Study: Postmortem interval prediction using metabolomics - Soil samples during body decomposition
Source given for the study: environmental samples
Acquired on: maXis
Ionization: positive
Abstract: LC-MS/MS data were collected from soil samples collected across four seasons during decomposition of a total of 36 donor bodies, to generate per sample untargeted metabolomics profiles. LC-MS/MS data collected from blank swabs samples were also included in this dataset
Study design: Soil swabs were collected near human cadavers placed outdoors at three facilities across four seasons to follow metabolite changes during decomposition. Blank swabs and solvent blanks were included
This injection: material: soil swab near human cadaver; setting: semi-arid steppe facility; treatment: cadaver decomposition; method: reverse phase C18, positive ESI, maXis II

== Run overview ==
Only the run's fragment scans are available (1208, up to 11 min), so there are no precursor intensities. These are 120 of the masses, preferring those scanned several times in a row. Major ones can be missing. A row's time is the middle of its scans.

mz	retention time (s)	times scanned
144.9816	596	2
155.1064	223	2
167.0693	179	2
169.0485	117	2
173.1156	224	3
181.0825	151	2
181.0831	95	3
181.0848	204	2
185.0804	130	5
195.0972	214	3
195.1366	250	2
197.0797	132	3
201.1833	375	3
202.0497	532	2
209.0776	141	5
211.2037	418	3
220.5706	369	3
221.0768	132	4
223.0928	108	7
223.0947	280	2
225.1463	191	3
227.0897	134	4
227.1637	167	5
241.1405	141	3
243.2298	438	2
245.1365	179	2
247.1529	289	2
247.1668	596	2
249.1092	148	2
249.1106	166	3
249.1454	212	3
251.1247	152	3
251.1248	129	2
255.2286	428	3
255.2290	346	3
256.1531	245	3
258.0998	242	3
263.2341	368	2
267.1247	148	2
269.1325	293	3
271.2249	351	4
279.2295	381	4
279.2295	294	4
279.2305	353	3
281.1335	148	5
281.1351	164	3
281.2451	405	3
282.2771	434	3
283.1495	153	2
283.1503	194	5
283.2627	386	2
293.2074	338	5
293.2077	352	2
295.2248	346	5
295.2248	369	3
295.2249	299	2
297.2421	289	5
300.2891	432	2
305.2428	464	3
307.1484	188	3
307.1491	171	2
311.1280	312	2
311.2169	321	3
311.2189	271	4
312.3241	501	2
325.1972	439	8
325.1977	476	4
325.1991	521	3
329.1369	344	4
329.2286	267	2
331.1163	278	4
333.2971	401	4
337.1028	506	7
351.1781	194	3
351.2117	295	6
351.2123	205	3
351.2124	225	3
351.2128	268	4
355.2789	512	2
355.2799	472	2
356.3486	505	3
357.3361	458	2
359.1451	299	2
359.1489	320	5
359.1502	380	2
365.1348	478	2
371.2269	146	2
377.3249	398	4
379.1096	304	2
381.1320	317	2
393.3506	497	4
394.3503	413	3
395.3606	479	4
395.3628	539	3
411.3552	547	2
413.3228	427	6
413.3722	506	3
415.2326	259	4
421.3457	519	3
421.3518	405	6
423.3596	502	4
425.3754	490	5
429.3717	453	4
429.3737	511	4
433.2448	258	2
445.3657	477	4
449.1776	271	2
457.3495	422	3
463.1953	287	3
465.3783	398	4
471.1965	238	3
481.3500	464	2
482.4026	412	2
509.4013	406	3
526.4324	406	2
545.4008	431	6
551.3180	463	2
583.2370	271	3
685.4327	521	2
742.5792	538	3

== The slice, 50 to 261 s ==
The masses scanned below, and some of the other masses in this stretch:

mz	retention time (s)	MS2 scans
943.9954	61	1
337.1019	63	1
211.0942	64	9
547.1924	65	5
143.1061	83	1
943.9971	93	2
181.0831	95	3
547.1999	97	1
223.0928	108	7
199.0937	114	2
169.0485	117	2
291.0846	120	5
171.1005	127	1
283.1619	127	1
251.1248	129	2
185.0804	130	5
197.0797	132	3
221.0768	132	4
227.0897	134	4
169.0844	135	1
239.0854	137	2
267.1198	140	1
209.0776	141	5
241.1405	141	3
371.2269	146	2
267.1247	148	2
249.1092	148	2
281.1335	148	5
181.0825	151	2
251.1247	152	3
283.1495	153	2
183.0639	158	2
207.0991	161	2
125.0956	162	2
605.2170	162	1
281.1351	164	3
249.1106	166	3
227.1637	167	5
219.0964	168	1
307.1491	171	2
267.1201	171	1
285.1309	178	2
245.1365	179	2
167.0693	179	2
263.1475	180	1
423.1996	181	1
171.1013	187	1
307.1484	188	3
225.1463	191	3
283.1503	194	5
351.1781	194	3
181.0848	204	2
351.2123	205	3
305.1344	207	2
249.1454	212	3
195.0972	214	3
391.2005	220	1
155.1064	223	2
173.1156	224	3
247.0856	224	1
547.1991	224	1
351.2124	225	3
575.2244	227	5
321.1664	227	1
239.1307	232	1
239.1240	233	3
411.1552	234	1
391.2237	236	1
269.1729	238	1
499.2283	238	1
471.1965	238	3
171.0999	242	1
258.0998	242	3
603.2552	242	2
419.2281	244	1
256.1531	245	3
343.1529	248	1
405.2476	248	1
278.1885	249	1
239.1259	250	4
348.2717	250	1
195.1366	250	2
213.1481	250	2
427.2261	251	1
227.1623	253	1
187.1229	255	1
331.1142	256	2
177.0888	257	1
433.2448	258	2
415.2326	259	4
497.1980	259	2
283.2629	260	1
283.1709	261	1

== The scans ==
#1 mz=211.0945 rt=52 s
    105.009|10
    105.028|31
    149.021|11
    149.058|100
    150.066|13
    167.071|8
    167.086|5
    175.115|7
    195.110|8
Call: The ion is C11H15O4+. This scan alone may not settle the call. Much of the strong signal is not assigned to this ion.

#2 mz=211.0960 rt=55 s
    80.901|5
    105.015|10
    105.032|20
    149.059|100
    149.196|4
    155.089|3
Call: [M+H]+ of C11H14O4, probably 2-(2-Hydroxyethoxy)ethyl benzoate, O=C(OCCOCCO)c1ccccc1. (p = 0.76). Class: Benzene and substituted derivatives. This scan alone may not settle the call.
Possible structures for C11H14O4 [M+H]+ (probability):
  2-(2-Hydroxyethoxy)ethyl benzoate, O=C(OCCOCCO)c1ccccc1 (0.76)
  none of these (0.24)
Fragment ions:
  m/z 105.032 C7H5O+ benzoyl
  m/z 149.059 C9H9O2+ (C2H6O2 lost)

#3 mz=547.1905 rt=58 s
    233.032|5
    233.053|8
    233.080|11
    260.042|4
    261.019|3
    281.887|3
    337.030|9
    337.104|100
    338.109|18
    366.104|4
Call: Formula candidates: C26H31N2O11+, score 0.08.

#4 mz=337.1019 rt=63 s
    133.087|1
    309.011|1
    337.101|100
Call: Tentative composition C18H18NaO5+. This ion alone may not settle the call.

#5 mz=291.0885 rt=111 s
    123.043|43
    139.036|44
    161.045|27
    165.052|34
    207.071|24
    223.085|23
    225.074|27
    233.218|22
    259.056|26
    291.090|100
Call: The ion is C15H15O6+. This scan alone may not settle the call. Much of the strong signal is not assigned to this ion.

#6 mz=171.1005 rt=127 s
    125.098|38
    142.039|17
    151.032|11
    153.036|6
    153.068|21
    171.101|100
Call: Tentative composition C7H16NaO3+. This scan alone may not settle the call.

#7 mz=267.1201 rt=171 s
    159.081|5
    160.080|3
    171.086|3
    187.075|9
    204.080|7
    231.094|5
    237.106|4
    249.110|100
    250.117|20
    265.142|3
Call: Ion C14H19O5+, likely [M+H]+ of C14H18O5; structure open. (p = 0.93).
Fragment ions:
  m/z 159.081 C11H11O+
  m/z 187.075 C12H11O2+
  m/z 249.110 C14H17O4+ (H2O lost)

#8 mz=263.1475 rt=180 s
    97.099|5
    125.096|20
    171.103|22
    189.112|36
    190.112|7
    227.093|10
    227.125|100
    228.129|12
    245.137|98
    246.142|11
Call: Ion C12H23O6+, likely [M+H]+ of C12H22O6; structure open. (p = 0.97).
Fragment ions:
  m/z 125.096 C8H13O+
  m/z 171.103 C9H15O3+ (C3H8O3 lost)
  m/z 189.112 C9H17O4+ (C3H6O2 lost)
  m/z 227.125 C12H19O4+ (2 H2O lost)
  m/z 245.137 C12H21O5+ (H2O lost)

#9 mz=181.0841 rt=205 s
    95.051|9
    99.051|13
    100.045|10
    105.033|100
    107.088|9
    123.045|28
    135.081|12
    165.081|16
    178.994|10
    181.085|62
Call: Ion C10H13O3+, likely [M+H]+ of C10H12O3; structure open. (p = 0.91). Class: Benzene and substituted derivatives.
Possible structures for C10H12O3 [M+H]+ (probability):
  2-hydroxypropyl benzoate, CC(O)COC(=O)c1ccccc1 (0.28)
  1-hydroxypropan-2-yl benzoate, CC(CO)OC(=O)c1ccccc1 (0.16)
  3-hydroxypropyl benzoate, O=C(OCCCO)c1ccccc1 (0.05)
  none of these (0.51)
Fragment ions:
  m/z 95.051 C6H7O+ (C4H6O2 lost)
  m/z 105.033 C7H5O+ (C3H8O2 lost)
  m/z 123.045 C7H7O2+ (C3H6O lost)
  m/z 135.081 C9H11O+ (CH2O2 lost)
  m/z 181.085 C10H13O3+ (precursor)

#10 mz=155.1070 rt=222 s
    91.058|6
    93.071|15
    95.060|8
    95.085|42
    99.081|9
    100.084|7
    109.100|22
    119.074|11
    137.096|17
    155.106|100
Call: The ion is C9H15O2+. (p = 1.00). Class: Lactones.
Fragment ions:
  m/z 93.071 C7H9+ (C2H6O2 lost)
  m/z 95.085 C7H11+ (C2H4O2 lost)
  m/z 99.081 C6H11O+ (C3H4O lost)
  m/z 109.100 C8H13+ (CH2O2 lost)
  m/z 137.096 C9H13O+ (H2O lost)
  m/z 155.106 C9H15O2+ (precursor)

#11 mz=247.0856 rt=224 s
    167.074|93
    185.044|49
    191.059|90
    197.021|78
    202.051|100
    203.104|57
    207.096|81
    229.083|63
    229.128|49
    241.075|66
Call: Formula candidates: C16H11N2O+, score 0.23.

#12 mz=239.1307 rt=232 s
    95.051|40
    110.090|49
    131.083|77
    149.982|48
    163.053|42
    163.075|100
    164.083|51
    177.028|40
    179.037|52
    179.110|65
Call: Neutral losses: C2H4O2 to 179.110, C5H7NO3 to 110.090. Low-mass fragments fit 95.051 C6H7O+.

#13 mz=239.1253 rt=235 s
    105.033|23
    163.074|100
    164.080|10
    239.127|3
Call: Ion C13H19O4+, likely [M+H]+ of C13H18O4; structure open. (p = 1.00). Class: Benzene and substituted derivatives.
Fragment ions:
  m/z 105.033 C7H5O+
  m/z 163.074 C10H11O2+ (C3H8O2 lost)
  m/z 239.127 C13H19O4+ (precursor)

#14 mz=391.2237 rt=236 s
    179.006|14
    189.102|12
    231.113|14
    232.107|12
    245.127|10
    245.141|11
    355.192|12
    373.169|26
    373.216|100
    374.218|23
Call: Neutral losses: H2O to 373.216.

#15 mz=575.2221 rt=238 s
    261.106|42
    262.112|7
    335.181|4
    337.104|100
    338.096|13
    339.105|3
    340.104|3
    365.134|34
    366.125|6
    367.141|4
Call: Ion C31H36NaO9+, likely [M+Na]+ of C31H36O9; structure open. (p = 0.75)

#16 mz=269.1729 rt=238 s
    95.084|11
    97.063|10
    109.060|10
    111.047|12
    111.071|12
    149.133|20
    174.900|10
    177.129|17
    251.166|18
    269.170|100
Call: Formula candidates: C15H25O4+, score 0.73. The first would be C15H24O4 as [M+H]+. Under C15H25O4+: fragment formulas: 251.166 C15H23O3+, 177.129 C12H17O+, 149.133 C11H17+, 97.063 C6H9O+, 95.084 C7H11+.

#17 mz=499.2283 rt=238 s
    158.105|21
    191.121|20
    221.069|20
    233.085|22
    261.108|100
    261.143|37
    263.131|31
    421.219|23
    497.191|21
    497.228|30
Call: The ion is C26H36NaO8+. This ion alone may not settle the call.

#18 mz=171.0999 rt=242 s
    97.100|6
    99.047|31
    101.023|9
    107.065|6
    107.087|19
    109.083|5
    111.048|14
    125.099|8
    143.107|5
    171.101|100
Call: The ion is C9H15O3+. This scan alone may not settle the call.

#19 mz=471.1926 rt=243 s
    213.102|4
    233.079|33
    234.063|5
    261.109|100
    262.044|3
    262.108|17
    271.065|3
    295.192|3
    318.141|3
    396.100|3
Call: Tentative composition C24H32NaO8+. This scan alone may not settle the call. (p = 0.70)

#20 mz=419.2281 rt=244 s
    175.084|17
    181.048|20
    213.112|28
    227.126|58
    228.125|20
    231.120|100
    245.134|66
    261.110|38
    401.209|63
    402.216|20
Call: Tentative composition C20H35O9+. This scan alone may not settle the call. Much of the strong signal is not assigned to this ion.

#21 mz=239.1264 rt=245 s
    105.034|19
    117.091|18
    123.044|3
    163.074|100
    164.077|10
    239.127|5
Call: Ion C13H19O4+, likely [M+H]+ of C13H18O4; structure open. (p = 1.00). Class: Benzene and substituted derivatives.
Fragment ions:
  m/z 105.034 C7H5O+
  m/z 117.091 C6H13O2+
  m/z 163.074 C10H11O2+ (C3H8O2 lost)
  m/z 239.127 C13H19O4+ (precursor)

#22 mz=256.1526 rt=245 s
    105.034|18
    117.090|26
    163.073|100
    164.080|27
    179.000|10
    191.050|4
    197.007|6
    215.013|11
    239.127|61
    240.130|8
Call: Ion C13H22NO4+, likely [M+NH4]+ of C13H18O4; structure open. (p = 0.95).
Fragment ions:
  m/z 105.034 C7H5O+
  m/z 117.090 C6H13O2+
  m/z 163.073 C10H11O2+
  m/z 239.127 C13H19O4+ (NH3 lost)

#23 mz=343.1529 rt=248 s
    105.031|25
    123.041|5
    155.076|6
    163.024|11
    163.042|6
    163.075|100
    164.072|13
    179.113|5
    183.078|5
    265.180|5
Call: Tentatively Di(propylene glycol) dibenzoate, CC(COCC(C)OC(=O)c1ccccc1)OC(=O)c1ccccc1 (C20H22O5, [M+H]+). (p = 0.52). Class: Benzene and substituted derivatives.
Possible structures for C20H22O5 [M+H]+ (probability):
  Di(propylene glycol) dibenzoate, CC(COCC(C)OC(=O)c1ccccc1)OC(=O)c1ccccc1 (0.52)
  2-(2-benzoyloxypropoxy)propyl benzoate, CC(COC(=O)c1ccccc1)OCC(C)OC(=O)c1ccccc1 (0.10)
  3-(3-benzoyloxypropoxy)propyl benzoate, O=C(OCCCOCCCOC(=O)c1ccccc1)c1ccccc1 (0.05)
  none of these (0.33)
Fragment ions:
  m/z 163.075 C10H11O2+

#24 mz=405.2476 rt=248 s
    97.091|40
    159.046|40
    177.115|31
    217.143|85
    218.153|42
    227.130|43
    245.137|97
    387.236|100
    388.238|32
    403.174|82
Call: The ion is C20H37O8+. This scan alone may not settle the call. Much of the strong signal is not assigned to this ion.

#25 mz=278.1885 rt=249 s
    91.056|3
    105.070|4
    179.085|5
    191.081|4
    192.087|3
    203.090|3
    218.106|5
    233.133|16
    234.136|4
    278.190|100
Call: The ion is C20H24N+. This scan alone may not settle the call. (p = 0.96).
Fragment ions:
  m/z 91.056 C7H7+
  m/z 105.070 C8H9+
  m/z 179.085 C14H11+ (C6H13N lost)
  m/z 233.133 C18H17+ (C2H7N lost)
  m/z 278.190 C20H24N+ (precursor)

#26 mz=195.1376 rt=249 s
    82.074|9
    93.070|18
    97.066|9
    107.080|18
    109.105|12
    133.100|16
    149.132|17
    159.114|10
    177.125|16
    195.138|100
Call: The ion is C12H19O2+.

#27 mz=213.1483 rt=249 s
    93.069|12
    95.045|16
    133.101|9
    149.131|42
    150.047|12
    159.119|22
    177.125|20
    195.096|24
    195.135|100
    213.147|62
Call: Ion C12H21O3+, likely [M+H]+ of C12H20O3; structure open.

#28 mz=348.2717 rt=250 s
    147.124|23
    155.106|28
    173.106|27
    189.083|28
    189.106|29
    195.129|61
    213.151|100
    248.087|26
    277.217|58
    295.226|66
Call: Low-mass fragments fit 147.124 C5H15N4O+.

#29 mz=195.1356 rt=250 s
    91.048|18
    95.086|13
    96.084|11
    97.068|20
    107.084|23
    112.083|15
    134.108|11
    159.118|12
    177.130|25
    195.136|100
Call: The ion is C12H19O2+. This scan alone may not settle the call.

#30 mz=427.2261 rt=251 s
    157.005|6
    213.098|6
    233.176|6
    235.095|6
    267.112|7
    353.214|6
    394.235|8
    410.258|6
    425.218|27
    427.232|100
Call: Tentative composition C20H36NaO8+. This ion alone may not settle the call.

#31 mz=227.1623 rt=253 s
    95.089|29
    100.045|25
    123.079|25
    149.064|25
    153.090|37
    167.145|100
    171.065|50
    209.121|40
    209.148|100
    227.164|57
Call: Tentative composition C13H23O3+. This scan alone may not settle the call.

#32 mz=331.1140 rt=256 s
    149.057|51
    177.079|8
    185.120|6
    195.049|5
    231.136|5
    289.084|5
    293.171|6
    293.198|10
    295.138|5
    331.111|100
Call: Tentative composition C16H20NaO6+. (p = 0.58).
Possible structures for C16H20O6 [M+Na]+ (probability):
  diethyl 2-[1-(1,3-benzodioxol-5-yl)ethyl]propanedioate, CCOC(=O)C(C(=O)OCC)C(C)c1ccc2c(c1)OCO2 (0.14)
  none of these (0.86)
Fragment ions:
  m/z 149.057 C7H10NaO2+
  m/z 331.111 C16H20NaO6+ (precursor)

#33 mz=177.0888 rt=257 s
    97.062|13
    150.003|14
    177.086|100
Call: The ion is C9H14NaO2+. This ion alone may not settle the call.

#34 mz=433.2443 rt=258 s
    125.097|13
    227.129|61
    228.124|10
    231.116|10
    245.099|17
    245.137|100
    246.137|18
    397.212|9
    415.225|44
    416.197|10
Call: Tentative composition C21H37O9+.
Fragment ions:
  m/z 125.097 C8H13O+
  m/z 227.129 C12H19O4+
  m/z 231.116 C18H15+
  m/z 245.099 C11H17O6+
  m/z 245.137 C12H21O5+

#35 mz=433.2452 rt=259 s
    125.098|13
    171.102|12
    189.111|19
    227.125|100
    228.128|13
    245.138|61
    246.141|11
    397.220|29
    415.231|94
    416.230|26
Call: Tentative composition C21H37O9+.
Fragment ions:
  m/z 171.102 C9H15O3+
  m/z 189.111 C9H17O4+
  m/z 227.125 C12H19O4+
  m/z 245.138 C12H21O5+
  m/z 397.220 C21H33O7+ (2 H2O lost)
  m/z 415.231 C21H35O8+ (H2O lost)

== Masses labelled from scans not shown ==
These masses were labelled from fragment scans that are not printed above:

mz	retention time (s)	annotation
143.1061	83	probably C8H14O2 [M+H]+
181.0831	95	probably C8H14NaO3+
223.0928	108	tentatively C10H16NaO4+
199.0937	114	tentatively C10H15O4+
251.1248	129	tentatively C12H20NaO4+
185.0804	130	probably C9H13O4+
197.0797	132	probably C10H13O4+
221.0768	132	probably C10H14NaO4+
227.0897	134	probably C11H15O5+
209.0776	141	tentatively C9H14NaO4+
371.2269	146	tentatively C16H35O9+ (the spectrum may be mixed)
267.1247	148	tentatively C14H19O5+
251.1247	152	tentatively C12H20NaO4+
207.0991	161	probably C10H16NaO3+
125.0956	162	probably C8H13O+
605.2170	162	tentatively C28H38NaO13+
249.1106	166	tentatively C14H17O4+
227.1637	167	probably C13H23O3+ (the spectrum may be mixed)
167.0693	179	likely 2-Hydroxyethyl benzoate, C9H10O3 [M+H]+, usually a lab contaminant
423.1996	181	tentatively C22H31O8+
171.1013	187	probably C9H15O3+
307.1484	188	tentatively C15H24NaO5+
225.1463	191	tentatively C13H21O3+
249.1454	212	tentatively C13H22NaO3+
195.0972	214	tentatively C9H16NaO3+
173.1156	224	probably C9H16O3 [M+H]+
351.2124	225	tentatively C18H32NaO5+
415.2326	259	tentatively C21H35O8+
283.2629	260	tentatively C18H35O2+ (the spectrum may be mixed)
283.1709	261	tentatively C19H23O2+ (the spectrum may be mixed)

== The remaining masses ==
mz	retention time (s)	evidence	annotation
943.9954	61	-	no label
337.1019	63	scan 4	tentatively C18H18NaO5+
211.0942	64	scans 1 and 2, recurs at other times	likely 2-(2-Hydroxyethoxy)ethyl benzoate, C11H14O4 [M+H]+, usually a lab contaminant (perhaps background, or a peak's tail)
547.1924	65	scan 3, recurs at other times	no label (perhaps background, or a peak's tail)
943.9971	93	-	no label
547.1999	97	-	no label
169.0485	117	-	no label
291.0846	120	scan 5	probably C15H15O6+ (the spectrum may be mixed)
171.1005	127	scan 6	tentatively C7H16NaO3+
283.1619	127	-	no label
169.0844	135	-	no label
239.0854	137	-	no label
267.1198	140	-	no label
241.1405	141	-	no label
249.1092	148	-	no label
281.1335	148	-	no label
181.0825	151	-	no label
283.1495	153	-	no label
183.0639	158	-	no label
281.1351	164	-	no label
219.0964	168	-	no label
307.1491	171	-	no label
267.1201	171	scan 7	probably C14H18O5 [M+H]+
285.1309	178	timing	probably [M+Na]+ of the molecule that gives 263.1475 (C12H22O6)
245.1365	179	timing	probably [M+H-H2O]+ of the molecule that gives 263.1475 (C12H22O6)
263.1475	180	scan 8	probably C12H22O6 [M+H]+
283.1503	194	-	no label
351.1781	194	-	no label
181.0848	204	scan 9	probably C10H12O3 [M+H]+
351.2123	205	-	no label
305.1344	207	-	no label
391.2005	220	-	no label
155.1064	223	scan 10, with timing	probably [M+H-H2O]+ of the molecule that gives 173.1156 (C9H16O3)
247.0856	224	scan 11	no label
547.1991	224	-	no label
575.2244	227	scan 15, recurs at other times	probably C31H36O9 [M+Na]+ (perhaps background, or a peak's tail)
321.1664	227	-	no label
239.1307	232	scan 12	no label
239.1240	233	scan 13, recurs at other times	probably C13H18O4 [M+H]+ (perhaps background, or a peak's tail)
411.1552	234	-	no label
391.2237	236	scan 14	no label
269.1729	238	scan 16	no label
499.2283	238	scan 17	probably C26H36NaO8+
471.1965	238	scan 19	tentatively C24H32NaO8+
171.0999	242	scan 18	probably C9H15O3+
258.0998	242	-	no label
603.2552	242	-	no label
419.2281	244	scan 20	tentatively C20H35O9+ (the spectrum may be mixed)
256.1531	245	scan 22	probably C13H18O4 [M+NH4]+
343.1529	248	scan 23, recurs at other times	tentatively Di(propylene glycol) dibenzoate, C20H22O5 [M+H]+, usually a lab contaminant (perhaps background, or a peak's tail)
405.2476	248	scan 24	probably C20H37O8+ (the spectrum may be mixed)
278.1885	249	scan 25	probably C20H24N+
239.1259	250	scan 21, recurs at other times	probably C13H18O4 [M+H]+ (perhaps background, or a peak's tail)
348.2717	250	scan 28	no label
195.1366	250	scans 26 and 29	probably C12H19O2+
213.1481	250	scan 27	probably C12H20O3 [M+H]+
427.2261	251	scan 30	tentatively C20H36NaO8+
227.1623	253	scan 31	tentatively C13H23O3+
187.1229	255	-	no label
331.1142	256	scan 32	tentatively C16H20NaO6+
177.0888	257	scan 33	probably C9H14NaO2+
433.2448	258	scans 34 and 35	tentatively C21H37O9+
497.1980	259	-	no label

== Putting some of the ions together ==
- At 180 s, 3 masses probably come from one molecule, C12H22O6: 263.1475 [M+H]+, 285.1309 [M+Na]+ and 245.1365 [M+H-H2O]+.
- At 224 s, 2 masses probably come from one molecule, C9H16O3: 173.1156 [M+H]+ and 155.1064 [M+H-H2O]+.